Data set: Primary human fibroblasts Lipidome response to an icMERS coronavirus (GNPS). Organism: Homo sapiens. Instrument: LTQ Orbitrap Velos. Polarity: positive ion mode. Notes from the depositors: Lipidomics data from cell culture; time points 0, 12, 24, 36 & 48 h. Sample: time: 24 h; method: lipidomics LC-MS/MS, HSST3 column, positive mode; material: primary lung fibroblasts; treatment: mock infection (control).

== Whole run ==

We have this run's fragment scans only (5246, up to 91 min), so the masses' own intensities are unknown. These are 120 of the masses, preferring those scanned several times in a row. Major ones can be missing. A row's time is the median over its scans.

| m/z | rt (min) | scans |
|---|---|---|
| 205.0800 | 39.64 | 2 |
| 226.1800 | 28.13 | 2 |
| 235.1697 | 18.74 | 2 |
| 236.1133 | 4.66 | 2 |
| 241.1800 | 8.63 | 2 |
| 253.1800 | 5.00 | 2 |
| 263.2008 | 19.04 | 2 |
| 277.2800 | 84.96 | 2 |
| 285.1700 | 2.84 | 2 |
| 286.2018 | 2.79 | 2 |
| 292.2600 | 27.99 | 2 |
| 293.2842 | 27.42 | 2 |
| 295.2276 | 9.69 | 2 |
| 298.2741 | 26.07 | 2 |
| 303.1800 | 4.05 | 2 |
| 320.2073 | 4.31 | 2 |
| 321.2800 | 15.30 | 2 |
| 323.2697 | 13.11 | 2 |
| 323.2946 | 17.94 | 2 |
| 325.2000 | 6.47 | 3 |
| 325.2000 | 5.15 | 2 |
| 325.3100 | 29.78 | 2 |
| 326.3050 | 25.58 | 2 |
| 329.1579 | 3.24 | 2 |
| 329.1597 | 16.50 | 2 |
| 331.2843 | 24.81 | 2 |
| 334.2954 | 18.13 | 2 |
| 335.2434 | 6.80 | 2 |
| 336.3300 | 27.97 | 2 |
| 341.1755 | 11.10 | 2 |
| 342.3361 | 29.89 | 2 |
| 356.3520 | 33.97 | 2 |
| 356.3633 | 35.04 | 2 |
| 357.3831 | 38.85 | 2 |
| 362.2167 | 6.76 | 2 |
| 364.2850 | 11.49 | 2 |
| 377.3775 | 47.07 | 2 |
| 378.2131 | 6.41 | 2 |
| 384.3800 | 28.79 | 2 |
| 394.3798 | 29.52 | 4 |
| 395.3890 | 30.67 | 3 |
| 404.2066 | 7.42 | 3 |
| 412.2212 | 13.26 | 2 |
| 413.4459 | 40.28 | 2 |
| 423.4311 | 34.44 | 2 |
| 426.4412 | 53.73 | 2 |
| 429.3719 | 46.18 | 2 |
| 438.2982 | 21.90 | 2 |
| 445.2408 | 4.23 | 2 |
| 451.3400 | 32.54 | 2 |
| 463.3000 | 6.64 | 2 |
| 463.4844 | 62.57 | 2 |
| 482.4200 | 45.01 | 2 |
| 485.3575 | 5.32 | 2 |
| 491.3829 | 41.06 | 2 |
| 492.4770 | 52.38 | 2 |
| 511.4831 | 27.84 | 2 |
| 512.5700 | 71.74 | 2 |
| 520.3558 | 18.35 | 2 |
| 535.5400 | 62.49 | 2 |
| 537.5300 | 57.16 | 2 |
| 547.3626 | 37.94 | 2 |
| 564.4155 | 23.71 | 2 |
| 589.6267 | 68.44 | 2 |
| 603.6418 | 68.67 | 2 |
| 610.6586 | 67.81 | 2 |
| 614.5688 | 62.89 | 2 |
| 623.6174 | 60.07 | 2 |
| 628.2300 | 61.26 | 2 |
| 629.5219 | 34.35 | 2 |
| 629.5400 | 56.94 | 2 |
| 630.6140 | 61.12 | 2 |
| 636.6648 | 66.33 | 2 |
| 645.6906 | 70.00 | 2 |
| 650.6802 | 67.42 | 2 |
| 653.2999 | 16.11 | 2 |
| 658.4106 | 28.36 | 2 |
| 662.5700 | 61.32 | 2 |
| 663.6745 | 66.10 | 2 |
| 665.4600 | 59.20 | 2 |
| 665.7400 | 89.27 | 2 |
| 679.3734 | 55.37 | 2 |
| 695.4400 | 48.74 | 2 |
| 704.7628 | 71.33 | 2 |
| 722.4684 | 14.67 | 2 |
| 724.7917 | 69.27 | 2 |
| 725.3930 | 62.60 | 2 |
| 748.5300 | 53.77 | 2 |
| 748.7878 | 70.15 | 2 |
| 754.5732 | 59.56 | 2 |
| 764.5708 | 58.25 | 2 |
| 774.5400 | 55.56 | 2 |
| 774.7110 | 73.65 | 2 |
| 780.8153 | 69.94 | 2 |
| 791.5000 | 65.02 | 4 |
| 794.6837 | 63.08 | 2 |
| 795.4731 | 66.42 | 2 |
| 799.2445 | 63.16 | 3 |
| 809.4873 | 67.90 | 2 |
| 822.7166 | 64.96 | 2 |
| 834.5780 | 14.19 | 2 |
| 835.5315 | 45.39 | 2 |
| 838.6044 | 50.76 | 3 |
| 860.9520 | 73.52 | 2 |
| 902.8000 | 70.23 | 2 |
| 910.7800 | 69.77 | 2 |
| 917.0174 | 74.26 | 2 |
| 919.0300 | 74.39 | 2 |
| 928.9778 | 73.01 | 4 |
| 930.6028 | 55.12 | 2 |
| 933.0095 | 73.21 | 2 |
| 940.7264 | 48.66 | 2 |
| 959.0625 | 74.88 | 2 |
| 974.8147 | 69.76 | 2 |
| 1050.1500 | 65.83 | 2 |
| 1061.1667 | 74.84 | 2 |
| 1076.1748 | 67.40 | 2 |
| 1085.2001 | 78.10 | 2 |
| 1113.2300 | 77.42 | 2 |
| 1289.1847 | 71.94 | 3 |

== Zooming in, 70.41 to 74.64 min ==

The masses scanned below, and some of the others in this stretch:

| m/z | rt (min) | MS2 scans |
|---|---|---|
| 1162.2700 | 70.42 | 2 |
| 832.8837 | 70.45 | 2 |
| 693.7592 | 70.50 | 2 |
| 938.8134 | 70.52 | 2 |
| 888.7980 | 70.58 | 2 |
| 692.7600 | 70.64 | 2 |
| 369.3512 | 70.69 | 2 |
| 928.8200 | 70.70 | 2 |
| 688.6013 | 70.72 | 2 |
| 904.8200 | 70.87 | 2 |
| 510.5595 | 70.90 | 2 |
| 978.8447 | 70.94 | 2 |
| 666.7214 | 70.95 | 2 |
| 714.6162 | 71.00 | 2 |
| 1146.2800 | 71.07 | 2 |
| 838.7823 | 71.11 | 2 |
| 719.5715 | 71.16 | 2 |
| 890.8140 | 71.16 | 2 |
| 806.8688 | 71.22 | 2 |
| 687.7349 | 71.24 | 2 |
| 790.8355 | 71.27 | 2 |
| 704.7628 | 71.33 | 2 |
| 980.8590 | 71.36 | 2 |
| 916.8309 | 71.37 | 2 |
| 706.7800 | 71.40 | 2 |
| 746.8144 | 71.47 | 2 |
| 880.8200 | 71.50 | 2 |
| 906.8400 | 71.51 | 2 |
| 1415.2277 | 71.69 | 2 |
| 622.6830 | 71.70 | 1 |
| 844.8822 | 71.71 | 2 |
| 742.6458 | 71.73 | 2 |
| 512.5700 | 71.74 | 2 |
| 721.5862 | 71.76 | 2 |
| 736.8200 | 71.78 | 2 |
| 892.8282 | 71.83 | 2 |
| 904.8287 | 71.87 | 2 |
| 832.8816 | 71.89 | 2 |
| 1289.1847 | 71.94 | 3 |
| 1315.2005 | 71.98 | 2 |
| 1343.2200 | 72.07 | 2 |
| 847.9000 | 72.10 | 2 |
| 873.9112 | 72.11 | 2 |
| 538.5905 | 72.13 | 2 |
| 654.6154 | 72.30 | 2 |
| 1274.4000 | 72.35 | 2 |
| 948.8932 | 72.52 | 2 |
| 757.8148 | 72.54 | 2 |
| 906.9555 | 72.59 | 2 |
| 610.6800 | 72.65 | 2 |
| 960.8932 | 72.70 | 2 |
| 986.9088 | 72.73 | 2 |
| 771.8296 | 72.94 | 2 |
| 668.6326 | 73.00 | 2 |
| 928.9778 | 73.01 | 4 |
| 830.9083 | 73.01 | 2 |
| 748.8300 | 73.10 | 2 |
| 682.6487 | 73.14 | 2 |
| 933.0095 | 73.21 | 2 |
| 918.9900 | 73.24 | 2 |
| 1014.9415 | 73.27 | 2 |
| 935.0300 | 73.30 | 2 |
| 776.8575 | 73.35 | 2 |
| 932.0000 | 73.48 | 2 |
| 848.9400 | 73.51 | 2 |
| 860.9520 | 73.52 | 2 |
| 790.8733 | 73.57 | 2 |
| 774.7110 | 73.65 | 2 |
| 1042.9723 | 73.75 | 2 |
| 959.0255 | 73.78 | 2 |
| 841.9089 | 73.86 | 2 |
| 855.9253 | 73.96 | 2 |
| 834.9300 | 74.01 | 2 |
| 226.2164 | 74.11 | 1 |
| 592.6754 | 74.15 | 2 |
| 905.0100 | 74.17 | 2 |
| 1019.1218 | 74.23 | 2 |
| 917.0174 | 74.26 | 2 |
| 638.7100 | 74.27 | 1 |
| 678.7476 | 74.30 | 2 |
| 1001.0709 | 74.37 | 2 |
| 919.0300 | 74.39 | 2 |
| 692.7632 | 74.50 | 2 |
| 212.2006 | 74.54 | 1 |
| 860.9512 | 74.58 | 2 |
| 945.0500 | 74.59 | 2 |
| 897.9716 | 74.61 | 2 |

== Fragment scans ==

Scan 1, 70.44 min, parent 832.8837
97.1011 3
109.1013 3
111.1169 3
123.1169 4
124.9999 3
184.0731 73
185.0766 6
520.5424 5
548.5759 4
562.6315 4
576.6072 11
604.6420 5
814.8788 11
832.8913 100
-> Precursor loses H2O to 814.8788. Small ions: 123.1169 C9H15+. Formula: undetermined. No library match.

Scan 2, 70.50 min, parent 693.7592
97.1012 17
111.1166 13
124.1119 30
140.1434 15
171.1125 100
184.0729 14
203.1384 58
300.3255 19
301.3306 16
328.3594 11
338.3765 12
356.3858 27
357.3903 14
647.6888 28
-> Small ions: 140.1434 C9H18N+, 124.1119 C8H14N+, 111.1166 C8H15+, 97.1012 C7H13+. Formula: undetermined. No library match.

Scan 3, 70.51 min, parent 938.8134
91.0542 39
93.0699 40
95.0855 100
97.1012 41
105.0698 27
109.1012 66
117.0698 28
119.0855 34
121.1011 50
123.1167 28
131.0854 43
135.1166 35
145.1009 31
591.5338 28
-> Level 3: TG 57:6 | C60H104O6 | [M+NH4]+. Only the total of carbons and double bonds is known.
Fragment ions:
  91.0542: C7H7+
  93.0699: C7H9+
  95.0855: C7H11+
  97.1012: C7H13+
  105.0698: C8H9+
  109.1012: C8H13+
  117.0698: C9H9+
  119.0855: C9H11+
  121.1011: C9H13+
  123.1167: C9H15+
  131.0854: C10H11+
  135.1166: C10H15+
  145.1009: C11H13+
  591.5338: C38H71O4+

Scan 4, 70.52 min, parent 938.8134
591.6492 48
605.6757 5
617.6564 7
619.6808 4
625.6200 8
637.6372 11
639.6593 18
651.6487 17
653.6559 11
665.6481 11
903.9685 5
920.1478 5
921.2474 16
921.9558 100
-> Ion formula probably C60H108NO6+.

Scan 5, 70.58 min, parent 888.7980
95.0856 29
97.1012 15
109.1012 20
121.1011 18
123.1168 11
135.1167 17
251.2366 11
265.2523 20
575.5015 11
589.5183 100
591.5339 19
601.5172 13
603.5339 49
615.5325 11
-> Level 3: TG 53:3 | C56H102O6 | [M+NH4]+.
Fragment ions:
  95.0856: C7H11+
  97.1012: C7H13+
  109.1012: C8H13+
  121.1011: C9H13+
  123.1168: C9H15+
  135.1167: C10H15+
  251.2366: C17H31O+
  265.2523: C18H33O+
  575.5015: C37H67O4+
  589.5183: C38H69O4+
  591.5339: C38H71O4+
  601.5172: C39H69O4+
  603.5339: C39H71O4+
  615.5325: C40H71O4+

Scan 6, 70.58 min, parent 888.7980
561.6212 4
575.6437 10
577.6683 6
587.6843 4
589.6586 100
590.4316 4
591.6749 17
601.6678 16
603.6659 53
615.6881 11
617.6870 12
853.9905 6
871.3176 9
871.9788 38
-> Ion formula probably C56H106NO6+.

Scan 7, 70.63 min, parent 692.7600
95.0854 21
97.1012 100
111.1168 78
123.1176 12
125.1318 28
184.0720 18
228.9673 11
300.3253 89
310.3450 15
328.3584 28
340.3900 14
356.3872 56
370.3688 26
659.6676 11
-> Likely inorganic or metal-containing ion. A better scan would help confirm this. Confidence 0.69.

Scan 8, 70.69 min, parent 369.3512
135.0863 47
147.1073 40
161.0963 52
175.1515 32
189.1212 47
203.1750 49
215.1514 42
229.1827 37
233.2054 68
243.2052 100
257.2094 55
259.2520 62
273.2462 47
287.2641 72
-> The ion is C27H45+. A better scan would help confirm this. Much of the strong signal is not assigned to this ion.

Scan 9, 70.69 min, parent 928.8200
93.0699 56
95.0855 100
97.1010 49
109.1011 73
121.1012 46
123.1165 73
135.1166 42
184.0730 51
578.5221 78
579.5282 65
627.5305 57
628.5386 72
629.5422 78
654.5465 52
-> Small ions: 135.1166 C10H15+, 123.1165 C9H15+, 121.1012 C9H13+, 109.1011 C8H13+, 97.1010 C7H13+, 95.0855 C7H11+, 93.0699 C7H9+. Formula: undetermined. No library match.

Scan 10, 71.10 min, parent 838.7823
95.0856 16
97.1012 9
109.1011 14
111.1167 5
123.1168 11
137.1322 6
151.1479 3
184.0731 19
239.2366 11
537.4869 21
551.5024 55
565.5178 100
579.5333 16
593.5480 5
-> Level 3: TG 49:0 | C52H100O6 | [M+NH4]+.
Fragment ions:
  95.0856: C7H11+
  97.1012: C7H13+
  109.1011: C8H13+
  111.1167: C8H15+
  123.1168: C9H15+
  137.1322: C10H17+
  239.2366: C16H31O+
  537.4869: C34H65O4+
  551.5024: C35H67O4+
  565.5178: C36H69O4+
  579.5333: C37H71O4+
  593.5480: C38H73O4+

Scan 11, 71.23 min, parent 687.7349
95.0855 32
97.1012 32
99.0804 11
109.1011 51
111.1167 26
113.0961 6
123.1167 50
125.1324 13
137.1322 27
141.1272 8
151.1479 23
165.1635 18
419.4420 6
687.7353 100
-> Small ions: 151.1479 C11H19+, 137.1322 C10H17+, 125.1324 C9H17+, 123.1167 C9H15+, 111.1167 C8H15+, 109.1011 C8H13+, 97.1012 C7H13+, 95.0855 C7H11+. Formula candidates: C48H95O+, score 0.19. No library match.

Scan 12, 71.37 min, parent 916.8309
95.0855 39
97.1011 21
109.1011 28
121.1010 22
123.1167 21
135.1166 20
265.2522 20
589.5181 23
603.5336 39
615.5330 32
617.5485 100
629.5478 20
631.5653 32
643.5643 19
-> [M+NH4]+ of TG 55:3, C58H106O6 (rule-based lipid annotation).
Fragment ions:
  95.0855: C7H11+
  97.1011: C7H13+
  109.1011: C8H13+
  121.1010: C9H13+
  123.1167: C9H15+
  135.1166: C10H15+
  265.2522: C18H33O+
  589.5181: C38H69O4+
  603.5336: C39H71O4+
  615.5330: C40H71O4+
  617.5485: C40H73O4+
  629.5478: C41H73O4+
  631.5653: C41H75O4+
  643.5643: C42H75O4+

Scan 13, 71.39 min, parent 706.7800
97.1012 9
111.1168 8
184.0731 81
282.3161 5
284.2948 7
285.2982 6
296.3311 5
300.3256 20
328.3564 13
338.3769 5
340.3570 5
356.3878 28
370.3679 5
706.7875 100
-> Small ions: 111.1168 C8H15+, 97.1012 C7H13+. Formula: undetermined. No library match.

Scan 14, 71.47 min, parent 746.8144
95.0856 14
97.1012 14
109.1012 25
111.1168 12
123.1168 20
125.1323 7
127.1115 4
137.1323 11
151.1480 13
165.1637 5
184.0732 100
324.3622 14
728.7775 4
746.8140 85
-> Small ions: 151.1480 C11H19+, 137.1323 C10H17+, 125.1323 C9H17+, 123.1168 C9H15+, 111.1168 C8H15+, 109.1012 C8H13+, 97.1012 C7H13+, 95.0856 C7H11+. Formula: undetermined. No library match.

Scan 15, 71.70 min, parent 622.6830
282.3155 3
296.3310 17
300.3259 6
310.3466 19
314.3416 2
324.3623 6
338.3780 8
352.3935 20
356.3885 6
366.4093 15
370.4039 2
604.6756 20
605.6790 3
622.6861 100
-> Likely formula C42H87NO ([M+H]+, ion C42H88NO+). Confidence 0.83.
Fragment ions:
  282.3155: C19H40N+
  296.3310: C20H42N+
  300.3259: C19H42NO+
  310.3466: C21H44N+
  314.3416: C20H44NO+
  324.3623: C22H46N+
  338.3780: C23H48N+
  352.3935: C24H50N+
  356.3885: C23H50NO+
  366.4093: C25H52N+
  370.4039: C24H52NO+
  604.6756: C42H86N+ loss of H2O
  622.6861: C42H88NO+ precursor

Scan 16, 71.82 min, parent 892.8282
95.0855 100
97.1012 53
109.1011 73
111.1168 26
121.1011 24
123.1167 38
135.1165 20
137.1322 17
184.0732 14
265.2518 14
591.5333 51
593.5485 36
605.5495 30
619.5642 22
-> Level 3: TG 53:1 | C56H106O6 | [M+NH4]+.
Fragment ions:
  95.0855: C7H11+
  97.1012: C7H13+
  109.1011: C8H13+
  111.1168: C8H15+
  121.1011: C9H13+
  123.1167: C9H15+
  135.1165: C10H15+
  137.1322: C10H17+
  265.2518: C18H33O+
  591.5333: C38H71O4+
  593.5485: C38H73O4+
  605.5495: C39H73O4+
  619.5642: C40H75O4+

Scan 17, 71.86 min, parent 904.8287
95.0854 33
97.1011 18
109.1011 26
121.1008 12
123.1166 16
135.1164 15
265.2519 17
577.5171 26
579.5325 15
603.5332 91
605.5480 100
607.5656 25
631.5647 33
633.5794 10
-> Lipid: TG 54:2 (C57H106O6, [M+NH4]+). Sum composition; the individual chains are not resolved.
Fragment ions:
  95.0854: C7H11+
  97.1011: C7H13+
  109.1011: C8H13+
  121.1008: C9H13+
  123.1166: C9H15+
  135.1164: C10H15+
  265.2519: C18H33O+
  577.5171: C37H69O4+
  579.5325: C37H71O4+
  603.5332: C39H71O4+
  605.5480: C39H73O4+
  607.5656: C39H75O4+
  631.5647: C41H75O4+
  633.5794: C41H77O4+

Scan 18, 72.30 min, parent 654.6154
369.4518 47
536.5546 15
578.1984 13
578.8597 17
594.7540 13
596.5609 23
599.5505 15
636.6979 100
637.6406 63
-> Ion formula probably C44H80NO2+. A better scan would help confirm this.

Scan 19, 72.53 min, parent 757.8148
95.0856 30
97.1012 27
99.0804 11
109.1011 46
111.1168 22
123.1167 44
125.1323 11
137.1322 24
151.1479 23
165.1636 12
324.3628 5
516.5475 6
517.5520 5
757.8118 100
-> Formula candidates: C53H105O+, score 0.59. Top candidate: [M+H]+ of C53H104O. Under C53H105O+: assigned product ions: 165.1636 C12H21+, 151.1479 C11H19+, 137.1322 C10H17+, 125.1323 C9H17+, 123.1167 C9H15+, 111.1168 C8H15+, 109.1011 C8H13+, 99.0804 C6H11O+, 97.1012 C7H13+, 95.0856 C7H11+. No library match.

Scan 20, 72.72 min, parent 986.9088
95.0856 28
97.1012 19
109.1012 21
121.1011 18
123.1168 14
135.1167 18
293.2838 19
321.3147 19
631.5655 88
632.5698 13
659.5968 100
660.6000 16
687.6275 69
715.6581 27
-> Level 3: TG 60:3 | C63H116O6 | [M+NH4]+.
Fragment ions:
  95.0856: C7H11+
  97.1012: C7H13+
  109.1012: C8H13+
  121.1011: C9H13+
  123.1168: C9H15+
  135.1167: C10H15+
  293.2838: C20H37O+
  321.3147: C22H41O+
  631.5655: C41H75O4+
  659.5968: C43H79O4+
  687.6275: C45H83O4+
  715.6581: C47H87O4+

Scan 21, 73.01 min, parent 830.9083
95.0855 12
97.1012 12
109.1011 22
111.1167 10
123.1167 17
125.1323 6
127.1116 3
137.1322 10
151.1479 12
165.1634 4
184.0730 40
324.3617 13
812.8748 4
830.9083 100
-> Small ions: 151.1479 C11H19+, 137.1322 C10H17+, 125.1323 C9H17+, 123.1167 C9H15+, 111.1167 C8H15+, 109.1011 C8H13+, 97.1012 C7H13+, 95.0855 C7H11+. Formula: undetermined. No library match.

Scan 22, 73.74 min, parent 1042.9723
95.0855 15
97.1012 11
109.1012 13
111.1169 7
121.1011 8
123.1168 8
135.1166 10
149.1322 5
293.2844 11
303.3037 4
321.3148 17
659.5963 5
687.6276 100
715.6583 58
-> Likely formula C67H124O6 ([M+NH4]+, ion C67H128NO6+). Confidence 0.99. Likely class: Glycerolipids.
Fragment ions:
  95.0855: C7H11+
  97.1012: C7H13+
  109.1012: C8H13+
  111.1169: C8H15+
  121.1011: C9H13+
  123.1168: C9H15+
  135.1166: C10H15+
  149.1322: C11H17+
  293.2844: C20H37O+
  303.3037: C22H39+
  321.3148: C22H41O+
  659.5963: C43H79O4+
  687.6276: C45H83O4+
  715.6583: C47H87O4+

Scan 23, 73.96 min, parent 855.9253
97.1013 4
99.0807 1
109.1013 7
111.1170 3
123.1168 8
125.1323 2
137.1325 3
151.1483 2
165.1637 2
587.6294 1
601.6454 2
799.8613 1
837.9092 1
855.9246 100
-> Precursor loses C4H8 to 799.8613. Small ions: 165.1637 C12H21+, 151.1483 C11H19+, 137.1325 C10H17+, 125.1323 C9H17+, 123.1168 C9H15+, 111.1170 C8H15+, 109.1013 C8H13+, 97.1013 C7H13+. Formula: undetermined. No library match.

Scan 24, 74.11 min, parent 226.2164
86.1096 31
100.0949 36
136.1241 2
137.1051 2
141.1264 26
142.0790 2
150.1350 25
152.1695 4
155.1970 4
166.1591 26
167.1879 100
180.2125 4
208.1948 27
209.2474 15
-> Ion formula probably C14H28NO+. A better scan would help confirm this. Much of the strong signal is not assigned to this ion.

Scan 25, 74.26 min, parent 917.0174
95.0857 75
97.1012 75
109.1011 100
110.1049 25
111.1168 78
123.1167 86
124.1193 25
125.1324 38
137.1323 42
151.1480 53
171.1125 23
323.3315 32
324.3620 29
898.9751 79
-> Small ions: 151.1480 C11H19+, 137.1323 C10H17+, 125.1324 C9H17+, 123.1167 C9H15+, 111.1168 C8H15+, 109.1011 C8H13+, 97.1012 C7H13+, 95.0857 C7H11+. Formula: undetermined. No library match.

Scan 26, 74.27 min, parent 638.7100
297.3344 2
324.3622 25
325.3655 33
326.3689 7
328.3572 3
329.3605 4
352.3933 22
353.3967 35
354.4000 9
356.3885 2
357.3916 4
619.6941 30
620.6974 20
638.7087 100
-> Likely inorganic or metal-containing ion. A better scan would help confirm this. Confidence 0.78.

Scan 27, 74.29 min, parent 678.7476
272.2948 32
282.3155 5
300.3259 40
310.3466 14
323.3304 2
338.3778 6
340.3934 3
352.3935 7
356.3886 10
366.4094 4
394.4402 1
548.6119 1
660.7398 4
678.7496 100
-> Formula candidates: C46H96NO+, score 0.44. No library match.

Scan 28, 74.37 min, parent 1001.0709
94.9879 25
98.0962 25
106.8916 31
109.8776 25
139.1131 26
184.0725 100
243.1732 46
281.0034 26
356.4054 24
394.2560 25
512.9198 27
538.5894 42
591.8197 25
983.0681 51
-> Precursor loses H2O to 983.0681. Small ions: 139.1131 C9H15O+, 98.0962 C6H12N+. Formula: undetermined. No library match.

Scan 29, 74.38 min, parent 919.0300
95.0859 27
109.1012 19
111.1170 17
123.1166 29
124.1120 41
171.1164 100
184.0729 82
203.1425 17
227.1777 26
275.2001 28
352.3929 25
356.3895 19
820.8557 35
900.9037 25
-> Small ions: 124.1120 C8H14N+, 123.1166 C9H15+, 111.1170 C8H15+, 109.1012 C8H13+, 95.0859 C7H11+. Formula: undetermined. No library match.

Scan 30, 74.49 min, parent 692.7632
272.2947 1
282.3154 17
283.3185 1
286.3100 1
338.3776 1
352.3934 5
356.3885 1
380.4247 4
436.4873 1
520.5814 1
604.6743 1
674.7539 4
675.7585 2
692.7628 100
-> Likely inorganic or metal-containing ion. A better scan would help confirm this. Confidence 0.78.

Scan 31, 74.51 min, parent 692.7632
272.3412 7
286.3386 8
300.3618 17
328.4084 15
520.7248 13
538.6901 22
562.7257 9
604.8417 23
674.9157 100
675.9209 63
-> Likely inorganic or metal-containing ion. Confidence 0.80.

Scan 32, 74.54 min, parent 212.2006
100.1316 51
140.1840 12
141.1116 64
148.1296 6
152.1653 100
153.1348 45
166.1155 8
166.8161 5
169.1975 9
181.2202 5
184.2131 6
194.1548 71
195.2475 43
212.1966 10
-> Ion formula probably C13H26NO+. A better scan would help confirm this. Much of the strong signal is not assigned to this ion.

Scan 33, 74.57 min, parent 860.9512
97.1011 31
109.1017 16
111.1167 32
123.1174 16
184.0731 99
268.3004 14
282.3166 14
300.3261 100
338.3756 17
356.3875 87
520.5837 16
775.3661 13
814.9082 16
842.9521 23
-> Precursor loses C2H6O to 814.9082. Small ions: 123.1174 C9H15+, 111.1167 C8H15+, 109.1017 C8H13+, 97.1011 C7H13+. Formula: undetermined. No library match.

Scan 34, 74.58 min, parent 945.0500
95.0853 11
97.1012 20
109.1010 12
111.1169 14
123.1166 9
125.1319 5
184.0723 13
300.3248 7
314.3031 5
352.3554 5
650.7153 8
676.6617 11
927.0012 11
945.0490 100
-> Small ions: 125.1319 C9H17+, 123.1166 C9H15+, 111.1169 C8H15+, 109.1010 C8H13+, 97.1012 C7H13+, 95.0853 C7H11+. Formula: undetermined. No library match.

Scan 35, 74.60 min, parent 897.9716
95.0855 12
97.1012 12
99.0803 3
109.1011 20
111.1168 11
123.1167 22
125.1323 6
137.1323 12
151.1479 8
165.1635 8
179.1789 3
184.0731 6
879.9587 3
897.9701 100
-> Precursor loses H2O to 879.9587. Small ions: 151.1479 C11H19+, 137.1323 C10H17+, 125.1323 C9H17+, 123.1167 C9H15+, 111.1168 C8H15+, 109.1011 C8H13+, 97.1012 C7H13+, 95.0855 C7H11+. Formula: undetermined. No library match.

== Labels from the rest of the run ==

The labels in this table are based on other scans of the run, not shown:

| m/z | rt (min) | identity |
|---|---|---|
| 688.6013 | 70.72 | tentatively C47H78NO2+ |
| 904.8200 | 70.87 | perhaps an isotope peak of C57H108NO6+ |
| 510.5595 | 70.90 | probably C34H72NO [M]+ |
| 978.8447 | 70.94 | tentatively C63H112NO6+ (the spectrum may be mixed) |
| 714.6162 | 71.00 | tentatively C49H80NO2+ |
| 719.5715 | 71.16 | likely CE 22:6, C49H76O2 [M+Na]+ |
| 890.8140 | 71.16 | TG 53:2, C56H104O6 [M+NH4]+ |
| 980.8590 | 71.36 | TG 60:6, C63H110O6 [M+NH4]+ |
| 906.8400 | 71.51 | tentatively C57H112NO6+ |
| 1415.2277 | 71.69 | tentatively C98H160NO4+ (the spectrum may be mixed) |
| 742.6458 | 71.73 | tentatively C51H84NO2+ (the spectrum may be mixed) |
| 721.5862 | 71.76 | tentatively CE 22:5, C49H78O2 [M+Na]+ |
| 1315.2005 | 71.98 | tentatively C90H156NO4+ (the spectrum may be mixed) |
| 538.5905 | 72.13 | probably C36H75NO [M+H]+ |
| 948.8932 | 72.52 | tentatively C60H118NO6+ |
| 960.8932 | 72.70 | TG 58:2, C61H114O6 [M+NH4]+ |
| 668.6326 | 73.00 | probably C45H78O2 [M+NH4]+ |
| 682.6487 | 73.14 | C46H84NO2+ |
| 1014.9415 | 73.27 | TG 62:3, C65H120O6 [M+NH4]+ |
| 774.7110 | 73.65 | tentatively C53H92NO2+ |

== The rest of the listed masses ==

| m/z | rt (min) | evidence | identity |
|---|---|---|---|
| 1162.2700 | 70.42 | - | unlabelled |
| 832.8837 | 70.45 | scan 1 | unlabelled |
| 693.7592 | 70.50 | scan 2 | unlabelled |
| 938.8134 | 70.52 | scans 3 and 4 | TG 57:6, C60H104O6 [M+NH4]+ |
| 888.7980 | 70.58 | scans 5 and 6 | TG 53:3, C56H102O6 [M+NH4]+ |
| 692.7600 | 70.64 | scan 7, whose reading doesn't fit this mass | unlabelled |
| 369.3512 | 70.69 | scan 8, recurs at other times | probably C27H45+ (the spectrum may be mixed) (perhaps background, or a peak's tail) |
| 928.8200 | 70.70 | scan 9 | unlabelled |
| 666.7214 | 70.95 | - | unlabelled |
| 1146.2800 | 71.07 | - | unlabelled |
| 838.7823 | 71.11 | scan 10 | TG 49:0, C52H100O6 [M+NH4]+ |
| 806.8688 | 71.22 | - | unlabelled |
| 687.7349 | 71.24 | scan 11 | unlabelled |
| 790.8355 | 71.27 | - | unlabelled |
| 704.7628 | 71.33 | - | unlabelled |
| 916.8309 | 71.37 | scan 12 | TG 55:3, C58H106O6 [M+NH4]+ |
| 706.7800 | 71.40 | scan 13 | unlabelled |
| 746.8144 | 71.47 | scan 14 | unlabelled |
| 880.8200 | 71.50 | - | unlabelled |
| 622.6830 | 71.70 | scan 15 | probably C42H87NO [M+H]+ |
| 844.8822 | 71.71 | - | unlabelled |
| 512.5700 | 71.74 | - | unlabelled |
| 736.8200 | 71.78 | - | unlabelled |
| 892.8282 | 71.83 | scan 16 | TG 53:1, C56H106O6 [M+NH4]+ |
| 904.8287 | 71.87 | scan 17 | TG 54:2, C57H106O6 [M+NH4]+ |
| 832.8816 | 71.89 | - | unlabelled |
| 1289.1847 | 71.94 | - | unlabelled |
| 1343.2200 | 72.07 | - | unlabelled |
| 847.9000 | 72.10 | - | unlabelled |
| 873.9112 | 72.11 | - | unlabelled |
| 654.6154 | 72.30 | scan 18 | tentatively C44H80NO2+ |
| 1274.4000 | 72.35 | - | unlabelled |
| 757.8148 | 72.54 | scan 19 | unlabelled |
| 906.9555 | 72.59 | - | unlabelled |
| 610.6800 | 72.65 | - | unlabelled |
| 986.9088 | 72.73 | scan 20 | TG 60:3, C63H116O6 [M+NH4]+ |
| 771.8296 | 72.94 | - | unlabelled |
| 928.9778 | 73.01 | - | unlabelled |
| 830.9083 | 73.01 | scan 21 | unlabelled |
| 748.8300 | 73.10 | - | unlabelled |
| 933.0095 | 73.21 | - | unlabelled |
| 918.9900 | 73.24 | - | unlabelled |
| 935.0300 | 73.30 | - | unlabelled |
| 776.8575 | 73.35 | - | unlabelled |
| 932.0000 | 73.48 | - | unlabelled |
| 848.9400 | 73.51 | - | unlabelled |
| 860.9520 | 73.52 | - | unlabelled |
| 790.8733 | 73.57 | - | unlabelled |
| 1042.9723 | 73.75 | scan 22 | probably C67H124O6 [M+NH4]+ |
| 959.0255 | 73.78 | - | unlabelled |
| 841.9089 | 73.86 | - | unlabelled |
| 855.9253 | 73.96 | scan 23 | unlabelled |
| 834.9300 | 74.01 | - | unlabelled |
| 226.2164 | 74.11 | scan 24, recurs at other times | tentatively C14H28NO+ (the spectrum may be mixed) (perhaps background, or a peak's tail) |
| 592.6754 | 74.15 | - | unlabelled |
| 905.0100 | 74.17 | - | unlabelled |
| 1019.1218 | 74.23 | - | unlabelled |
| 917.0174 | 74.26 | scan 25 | unlabelled |
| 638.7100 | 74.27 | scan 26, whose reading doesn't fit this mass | unlabelled |
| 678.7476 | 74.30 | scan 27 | unlabelled |
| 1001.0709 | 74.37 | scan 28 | unlabelled |
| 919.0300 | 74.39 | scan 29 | unlabelled |
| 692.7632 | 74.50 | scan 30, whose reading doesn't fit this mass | unlabelled |
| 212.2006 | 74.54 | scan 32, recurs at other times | tentatively C13H26NO+ (the spectrum may be mixed) (perhaps background, or a peak's tail) |
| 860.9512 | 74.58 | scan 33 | unlabelled |
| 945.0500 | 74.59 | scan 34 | unlabelled |
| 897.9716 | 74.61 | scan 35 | unlabelled |